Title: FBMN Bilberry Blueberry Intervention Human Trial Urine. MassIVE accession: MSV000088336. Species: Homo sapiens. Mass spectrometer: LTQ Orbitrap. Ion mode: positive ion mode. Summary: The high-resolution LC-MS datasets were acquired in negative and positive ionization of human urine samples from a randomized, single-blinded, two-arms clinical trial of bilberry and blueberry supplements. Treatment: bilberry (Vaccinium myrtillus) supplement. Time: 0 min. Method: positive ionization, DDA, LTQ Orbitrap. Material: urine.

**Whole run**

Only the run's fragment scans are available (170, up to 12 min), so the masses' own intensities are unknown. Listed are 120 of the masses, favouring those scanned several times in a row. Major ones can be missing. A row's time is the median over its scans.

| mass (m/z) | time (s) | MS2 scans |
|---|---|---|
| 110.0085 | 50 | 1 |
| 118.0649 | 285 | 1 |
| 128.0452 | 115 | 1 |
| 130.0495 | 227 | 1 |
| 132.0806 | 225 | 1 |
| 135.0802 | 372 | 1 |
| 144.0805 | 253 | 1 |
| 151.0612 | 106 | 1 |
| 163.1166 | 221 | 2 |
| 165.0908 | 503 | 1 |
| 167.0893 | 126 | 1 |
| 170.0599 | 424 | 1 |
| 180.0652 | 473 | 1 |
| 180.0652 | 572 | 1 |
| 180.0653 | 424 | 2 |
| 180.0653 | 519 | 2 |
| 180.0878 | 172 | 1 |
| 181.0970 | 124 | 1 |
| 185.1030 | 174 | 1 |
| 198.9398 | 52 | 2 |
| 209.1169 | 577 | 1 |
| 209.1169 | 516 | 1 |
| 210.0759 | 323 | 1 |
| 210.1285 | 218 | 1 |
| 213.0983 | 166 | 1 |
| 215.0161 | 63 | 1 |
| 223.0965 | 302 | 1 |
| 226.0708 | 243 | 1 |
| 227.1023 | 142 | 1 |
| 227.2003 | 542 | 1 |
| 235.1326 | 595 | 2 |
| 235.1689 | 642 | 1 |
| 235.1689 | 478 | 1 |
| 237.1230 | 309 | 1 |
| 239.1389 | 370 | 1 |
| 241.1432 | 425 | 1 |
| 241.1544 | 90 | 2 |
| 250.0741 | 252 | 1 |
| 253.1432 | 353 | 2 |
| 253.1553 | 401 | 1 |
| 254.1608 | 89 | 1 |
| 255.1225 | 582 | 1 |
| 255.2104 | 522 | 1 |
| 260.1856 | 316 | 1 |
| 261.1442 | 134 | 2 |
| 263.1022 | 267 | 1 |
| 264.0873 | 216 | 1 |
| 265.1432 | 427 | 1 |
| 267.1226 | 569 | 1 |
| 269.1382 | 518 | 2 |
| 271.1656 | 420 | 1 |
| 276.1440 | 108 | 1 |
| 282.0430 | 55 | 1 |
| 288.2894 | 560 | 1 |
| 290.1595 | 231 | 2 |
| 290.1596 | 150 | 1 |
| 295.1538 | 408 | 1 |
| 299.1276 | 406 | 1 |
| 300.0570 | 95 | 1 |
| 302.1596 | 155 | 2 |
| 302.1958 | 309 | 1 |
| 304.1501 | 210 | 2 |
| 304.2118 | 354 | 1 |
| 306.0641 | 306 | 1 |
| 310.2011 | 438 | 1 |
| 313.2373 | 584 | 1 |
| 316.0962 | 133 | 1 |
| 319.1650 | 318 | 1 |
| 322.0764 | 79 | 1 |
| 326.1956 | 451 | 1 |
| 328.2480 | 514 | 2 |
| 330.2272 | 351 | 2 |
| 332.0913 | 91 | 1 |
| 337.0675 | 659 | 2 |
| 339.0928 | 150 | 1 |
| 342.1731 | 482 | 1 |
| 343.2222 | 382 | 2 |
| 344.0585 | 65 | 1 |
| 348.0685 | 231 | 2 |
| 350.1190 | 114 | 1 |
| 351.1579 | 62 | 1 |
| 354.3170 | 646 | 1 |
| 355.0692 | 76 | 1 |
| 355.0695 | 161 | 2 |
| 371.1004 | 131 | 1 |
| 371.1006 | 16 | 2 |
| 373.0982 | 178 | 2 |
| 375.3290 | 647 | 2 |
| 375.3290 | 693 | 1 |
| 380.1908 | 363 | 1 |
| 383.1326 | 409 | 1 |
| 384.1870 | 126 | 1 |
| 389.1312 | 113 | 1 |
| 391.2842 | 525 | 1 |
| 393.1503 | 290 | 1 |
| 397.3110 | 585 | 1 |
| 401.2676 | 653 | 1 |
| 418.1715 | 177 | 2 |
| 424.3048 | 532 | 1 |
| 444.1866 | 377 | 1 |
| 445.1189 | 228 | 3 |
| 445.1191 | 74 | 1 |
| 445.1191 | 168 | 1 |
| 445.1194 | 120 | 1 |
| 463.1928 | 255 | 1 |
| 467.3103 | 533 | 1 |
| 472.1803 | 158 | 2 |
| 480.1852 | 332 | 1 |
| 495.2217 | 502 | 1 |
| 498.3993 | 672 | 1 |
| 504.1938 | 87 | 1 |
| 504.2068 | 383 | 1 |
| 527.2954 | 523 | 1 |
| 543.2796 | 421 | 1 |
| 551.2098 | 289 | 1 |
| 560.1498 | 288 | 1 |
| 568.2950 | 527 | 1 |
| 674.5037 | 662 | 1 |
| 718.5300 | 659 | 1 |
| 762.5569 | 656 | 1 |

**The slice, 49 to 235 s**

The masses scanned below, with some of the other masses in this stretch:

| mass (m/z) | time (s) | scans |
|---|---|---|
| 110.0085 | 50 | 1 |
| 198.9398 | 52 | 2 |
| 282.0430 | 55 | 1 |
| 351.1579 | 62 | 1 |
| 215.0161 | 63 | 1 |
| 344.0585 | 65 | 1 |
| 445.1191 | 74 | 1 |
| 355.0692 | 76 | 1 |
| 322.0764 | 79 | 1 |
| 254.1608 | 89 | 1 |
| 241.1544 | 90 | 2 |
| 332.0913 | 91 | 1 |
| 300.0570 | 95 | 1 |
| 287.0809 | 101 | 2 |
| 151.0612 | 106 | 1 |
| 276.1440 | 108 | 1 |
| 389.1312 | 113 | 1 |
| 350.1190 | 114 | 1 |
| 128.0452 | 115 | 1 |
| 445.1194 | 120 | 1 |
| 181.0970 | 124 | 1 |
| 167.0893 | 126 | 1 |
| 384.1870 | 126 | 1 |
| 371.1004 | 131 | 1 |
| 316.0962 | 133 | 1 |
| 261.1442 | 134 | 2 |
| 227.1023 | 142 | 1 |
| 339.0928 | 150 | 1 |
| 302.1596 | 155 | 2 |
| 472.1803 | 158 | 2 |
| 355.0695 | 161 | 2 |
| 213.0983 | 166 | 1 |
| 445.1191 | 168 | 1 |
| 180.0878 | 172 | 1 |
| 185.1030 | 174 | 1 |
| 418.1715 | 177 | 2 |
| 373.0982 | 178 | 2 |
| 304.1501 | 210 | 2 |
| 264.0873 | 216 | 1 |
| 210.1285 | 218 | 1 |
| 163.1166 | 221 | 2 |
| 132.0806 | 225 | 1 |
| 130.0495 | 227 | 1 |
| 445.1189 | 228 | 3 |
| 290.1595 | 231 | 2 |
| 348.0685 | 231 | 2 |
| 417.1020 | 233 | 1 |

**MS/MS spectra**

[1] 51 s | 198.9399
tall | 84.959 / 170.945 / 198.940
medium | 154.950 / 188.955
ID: Reads as inorganic or metal-containing ion. Estimated probability 0.80.

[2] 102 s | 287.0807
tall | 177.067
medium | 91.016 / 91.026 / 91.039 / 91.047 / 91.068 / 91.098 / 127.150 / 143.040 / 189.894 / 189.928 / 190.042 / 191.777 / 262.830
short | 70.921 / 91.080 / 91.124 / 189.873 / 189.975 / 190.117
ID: Best ion formula, uncertain: C9H21O6P2+. Estimated probability 0.57.
Candidates for C9H20O6P2 [M+H]+, with the chance of each:
- 45% CCC1(COP(C)(=O)OC)COP(C)(=O)OC1
- 55% other

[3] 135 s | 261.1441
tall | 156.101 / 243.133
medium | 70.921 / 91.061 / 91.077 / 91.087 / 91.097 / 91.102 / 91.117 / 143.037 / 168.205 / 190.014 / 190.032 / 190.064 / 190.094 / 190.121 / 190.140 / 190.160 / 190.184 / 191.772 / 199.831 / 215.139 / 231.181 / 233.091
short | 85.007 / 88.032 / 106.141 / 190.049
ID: Likely formula C11H20N2O5 ([M+H]+, ion C11H21N2O5+).

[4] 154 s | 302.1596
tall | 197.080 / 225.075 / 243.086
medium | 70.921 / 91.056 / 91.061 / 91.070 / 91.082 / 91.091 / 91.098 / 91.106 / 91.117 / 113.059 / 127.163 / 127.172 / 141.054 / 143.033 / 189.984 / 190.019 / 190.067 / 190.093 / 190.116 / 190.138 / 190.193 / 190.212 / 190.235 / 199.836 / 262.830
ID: Best ion formula, uncertain: C14H24NO6+. A better scan would help confirm this. Estimated probability 0.88.

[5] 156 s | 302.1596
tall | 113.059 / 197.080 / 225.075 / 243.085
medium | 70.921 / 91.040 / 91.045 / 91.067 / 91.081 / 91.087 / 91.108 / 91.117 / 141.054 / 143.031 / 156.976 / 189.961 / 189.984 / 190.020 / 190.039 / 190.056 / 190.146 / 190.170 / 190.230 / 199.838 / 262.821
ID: Best ion formula, uncertain: C14H24NO6+. A better scan would help confirm this. Estimated probability 0.88.

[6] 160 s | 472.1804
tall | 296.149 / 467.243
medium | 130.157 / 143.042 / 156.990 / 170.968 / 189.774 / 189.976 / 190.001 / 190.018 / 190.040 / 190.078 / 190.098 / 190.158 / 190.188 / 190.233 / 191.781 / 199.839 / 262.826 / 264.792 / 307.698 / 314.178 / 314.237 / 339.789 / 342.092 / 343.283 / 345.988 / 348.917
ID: Best ion formula, uncertain: C21H30NO11+.

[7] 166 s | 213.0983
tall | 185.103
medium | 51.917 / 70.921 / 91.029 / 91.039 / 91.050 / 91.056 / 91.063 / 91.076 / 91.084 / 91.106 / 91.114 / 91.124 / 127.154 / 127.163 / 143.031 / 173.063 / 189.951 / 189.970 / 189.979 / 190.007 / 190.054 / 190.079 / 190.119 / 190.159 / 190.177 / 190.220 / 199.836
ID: Mass differences fit CO to 185.103.

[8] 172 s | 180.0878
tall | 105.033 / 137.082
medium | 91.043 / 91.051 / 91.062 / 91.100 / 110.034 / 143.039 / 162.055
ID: Best ion formula, uncertain: C7H10N5O+.

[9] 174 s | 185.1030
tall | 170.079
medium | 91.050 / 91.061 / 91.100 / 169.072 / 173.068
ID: Ranked ion formulas (unconfirmed): C7H13N4O2+, score 0.09.

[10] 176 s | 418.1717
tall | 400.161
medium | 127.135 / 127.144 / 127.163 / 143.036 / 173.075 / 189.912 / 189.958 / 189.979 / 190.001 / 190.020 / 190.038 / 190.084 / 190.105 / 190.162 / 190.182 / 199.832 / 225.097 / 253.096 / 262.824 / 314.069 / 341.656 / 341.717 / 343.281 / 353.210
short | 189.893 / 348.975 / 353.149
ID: Best ion formula, uncertain: C19H24N5O6+. Estimated probability 0.57.

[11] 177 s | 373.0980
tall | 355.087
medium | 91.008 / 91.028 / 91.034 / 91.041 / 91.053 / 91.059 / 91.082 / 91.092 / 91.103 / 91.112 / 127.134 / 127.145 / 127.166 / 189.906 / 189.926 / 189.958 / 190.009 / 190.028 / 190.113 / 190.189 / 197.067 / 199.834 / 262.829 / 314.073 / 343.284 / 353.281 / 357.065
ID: Mass differences fit H2O to 355.087, C6H8O6 to 197.067.

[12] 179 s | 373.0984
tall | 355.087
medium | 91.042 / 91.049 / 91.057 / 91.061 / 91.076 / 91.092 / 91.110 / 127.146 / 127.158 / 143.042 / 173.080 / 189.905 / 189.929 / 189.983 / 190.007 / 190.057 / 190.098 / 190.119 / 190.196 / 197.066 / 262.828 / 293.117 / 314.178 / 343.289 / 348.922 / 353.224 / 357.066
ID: Ranked ion formulas (unconfirmed): C13H17N4O9+, score 0.74. The first would be C13H16N4O9 as [M+H]+. Mass differences fit H2O to 355.087, C6H8O6 to 197.066.

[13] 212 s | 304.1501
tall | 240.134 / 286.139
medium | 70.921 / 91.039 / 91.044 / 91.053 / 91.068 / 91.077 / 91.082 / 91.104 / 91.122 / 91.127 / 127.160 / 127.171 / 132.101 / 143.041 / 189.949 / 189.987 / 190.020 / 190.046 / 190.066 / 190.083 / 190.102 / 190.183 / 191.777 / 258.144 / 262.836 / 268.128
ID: Best ion formula, uncertain: C12H22N3O6+. A better scan would help confirm this. Estimated probability 0.86.
Candidates for C12H21N3O6 [M+H]+, with the chance of each:
- 12% 1,3,5-tris(2-hydroxypropyl)-1,3,5-triazinane-2,4,6-trione, CC(O)Cn1c(=O)n(CC(C)O)c(=O)n(CC(C)O)c1=O
- 88% other

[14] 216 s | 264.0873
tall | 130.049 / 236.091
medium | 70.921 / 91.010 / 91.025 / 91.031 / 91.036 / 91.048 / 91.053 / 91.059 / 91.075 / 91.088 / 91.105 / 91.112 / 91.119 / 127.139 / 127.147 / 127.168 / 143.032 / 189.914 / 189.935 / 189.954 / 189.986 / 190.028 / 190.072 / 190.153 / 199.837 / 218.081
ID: Ranked ion formulas (unconfirmed): C13H14NO5+, score 0.25. Mass differences fit CO to 236.091.

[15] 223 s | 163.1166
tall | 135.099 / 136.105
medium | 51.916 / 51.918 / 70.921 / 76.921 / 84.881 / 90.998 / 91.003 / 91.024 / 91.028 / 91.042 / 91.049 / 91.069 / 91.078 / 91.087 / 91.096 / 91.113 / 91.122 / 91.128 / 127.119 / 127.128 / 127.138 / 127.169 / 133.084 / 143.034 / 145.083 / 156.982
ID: Mass differences fit HCN to 136.105.

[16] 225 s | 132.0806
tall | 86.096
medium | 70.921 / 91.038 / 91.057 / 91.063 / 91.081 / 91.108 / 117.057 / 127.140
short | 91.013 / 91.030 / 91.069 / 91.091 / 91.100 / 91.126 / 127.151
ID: Ion formula C9H10N+; adduct and structure open. Possibly formed in the source. Some main peaks are unassigned, so the spectrum may be mixed.

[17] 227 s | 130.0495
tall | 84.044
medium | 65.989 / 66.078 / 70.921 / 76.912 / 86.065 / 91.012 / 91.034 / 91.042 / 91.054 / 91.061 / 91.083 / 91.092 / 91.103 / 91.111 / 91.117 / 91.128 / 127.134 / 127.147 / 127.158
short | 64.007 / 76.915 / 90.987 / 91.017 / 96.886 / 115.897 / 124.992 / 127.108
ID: Best ion formula, uncertain: C5H8NO3+. Estimated probability 0.87.

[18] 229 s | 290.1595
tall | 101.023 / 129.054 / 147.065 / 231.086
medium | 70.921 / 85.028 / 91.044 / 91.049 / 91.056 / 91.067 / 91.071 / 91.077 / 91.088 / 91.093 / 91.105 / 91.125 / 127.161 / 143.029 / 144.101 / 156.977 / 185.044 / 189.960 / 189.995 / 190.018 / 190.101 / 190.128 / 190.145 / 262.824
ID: Ion formula C13H24NO6+; adduct and structure open. A better scan would help confirm this. Estimated probability 0.92.

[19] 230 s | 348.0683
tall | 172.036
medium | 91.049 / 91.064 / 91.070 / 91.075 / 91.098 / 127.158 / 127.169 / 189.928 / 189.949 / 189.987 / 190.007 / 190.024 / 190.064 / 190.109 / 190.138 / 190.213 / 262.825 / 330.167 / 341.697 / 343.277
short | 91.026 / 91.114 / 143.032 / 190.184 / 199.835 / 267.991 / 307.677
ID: Best ion formula, uncertain: C14H15NNaO8+. Another ion of the same compound would help confirm this. Estimated probability 0.70.

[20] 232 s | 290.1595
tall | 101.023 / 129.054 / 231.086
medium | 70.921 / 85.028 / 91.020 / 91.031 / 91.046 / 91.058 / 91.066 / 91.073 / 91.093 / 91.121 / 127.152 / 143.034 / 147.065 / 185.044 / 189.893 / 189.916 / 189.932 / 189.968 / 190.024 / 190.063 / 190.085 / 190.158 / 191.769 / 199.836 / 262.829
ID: Likely formula C13H23NO6 ([M+H]+, ion C13H24NO6+). Some main peaks are unassigned, so the spectrum may be mixed.

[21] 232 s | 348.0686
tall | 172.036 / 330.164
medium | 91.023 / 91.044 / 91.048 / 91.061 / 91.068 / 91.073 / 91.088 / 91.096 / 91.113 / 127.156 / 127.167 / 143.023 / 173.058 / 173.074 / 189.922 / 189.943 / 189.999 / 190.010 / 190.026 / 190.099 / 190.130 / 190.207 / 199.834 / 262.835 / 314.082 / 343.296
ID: Best ion formula, uncertain: C14H15NNaO8+. Another ion of the same compound would help confirm this. Some main peaks are unassigned, so the spectrum may be mixed.

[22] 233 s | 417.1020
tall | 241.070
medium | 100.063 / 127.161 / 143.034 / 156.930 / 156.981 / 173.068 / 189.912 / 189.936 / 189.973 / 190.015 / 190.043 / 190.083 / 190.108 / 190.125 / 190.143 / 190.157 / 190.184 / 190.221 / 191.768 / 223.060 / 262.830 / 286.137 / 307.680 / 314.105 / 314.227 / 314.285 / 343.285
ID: Best ion formula, uncertain: C17H21O12+. Some main peaks are unassigned, so the spectrum may be mixed.

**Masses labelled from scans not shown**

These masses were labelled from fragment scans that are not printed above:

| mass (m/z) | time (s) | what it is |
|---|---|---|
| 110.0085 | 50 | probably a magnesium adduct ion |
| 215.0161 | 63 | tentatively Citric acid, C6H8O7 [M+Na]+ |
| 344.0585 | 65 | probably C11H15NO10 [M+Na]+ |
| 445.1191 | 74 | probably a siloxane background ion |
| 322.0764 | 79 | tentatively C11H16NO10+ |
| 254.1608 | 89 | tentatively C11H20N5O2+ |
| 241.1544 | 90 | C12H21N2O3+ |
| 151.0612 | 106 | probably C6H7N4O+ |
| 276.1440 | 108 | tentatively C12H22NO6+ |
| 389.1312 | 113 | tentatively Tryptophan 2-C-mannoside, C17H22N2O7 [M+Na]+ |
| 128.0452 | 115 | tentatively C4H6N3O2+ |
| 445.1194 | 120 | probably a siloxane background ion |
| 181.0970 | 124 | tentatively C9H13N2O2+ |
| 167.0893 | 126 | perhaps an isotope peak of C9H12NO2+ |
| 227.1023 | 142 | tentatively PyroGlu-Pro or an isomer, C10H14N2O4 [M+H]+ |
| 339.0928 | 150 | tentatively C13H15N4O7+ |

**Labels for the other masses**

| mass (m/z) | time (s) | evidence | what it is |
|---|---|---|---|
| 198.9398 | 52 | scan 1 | probably an inorganic or metal-containing ion |
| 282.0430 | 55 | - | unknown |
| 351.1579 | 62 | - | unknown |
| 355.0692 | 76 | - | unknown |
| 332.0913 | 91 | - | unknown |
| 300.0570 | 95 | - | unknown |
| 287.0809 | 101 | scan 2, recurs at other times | tentatively C9H21O6P2+ (perhaps background, or a peak's tail) |
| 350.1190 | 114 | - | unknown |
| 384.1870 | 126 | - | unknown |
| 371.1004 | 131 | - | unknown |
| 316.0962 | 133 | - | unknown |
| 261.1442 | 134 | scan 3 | probably C11H20N2O5 [M+H]+ |
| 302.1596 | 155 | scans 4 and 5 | tentatively C14H24NO6+ |
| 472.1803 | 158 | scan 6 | tentatively C21H30NO11+ |
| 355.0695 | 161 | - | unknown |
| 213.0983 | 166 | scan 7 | unknown |
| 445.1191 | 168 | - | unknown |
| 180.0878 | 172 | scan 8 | tentatively C7H10N5O+ |
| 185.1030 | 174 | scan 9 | unknown |
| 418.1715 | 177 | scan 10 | tentatively C19H24N5O6+ |
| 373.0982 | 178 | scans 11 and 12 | unknown |
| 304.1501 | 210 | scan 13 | tentatively C12H22N3O6+ |
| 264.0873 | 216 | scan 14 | unknown |
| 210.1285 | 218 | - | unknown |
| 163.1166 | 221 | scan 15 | unknown |
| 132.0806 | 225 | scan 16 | probably C9H10N+ (the spectrum may be mixed) |
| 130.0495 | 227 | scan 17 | tentatively C5H8NO3+ |
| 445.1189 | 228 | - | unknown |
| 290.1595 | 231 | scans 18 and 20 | probably C13H23NO6 [M+H]+ (the spectrum may be mixed) |
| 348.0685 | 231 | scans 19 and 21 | tentatively C14H15NNaO8+ |
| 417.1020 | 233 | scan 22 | tentatively C17H21O12+ (the spectrum may be mixed) |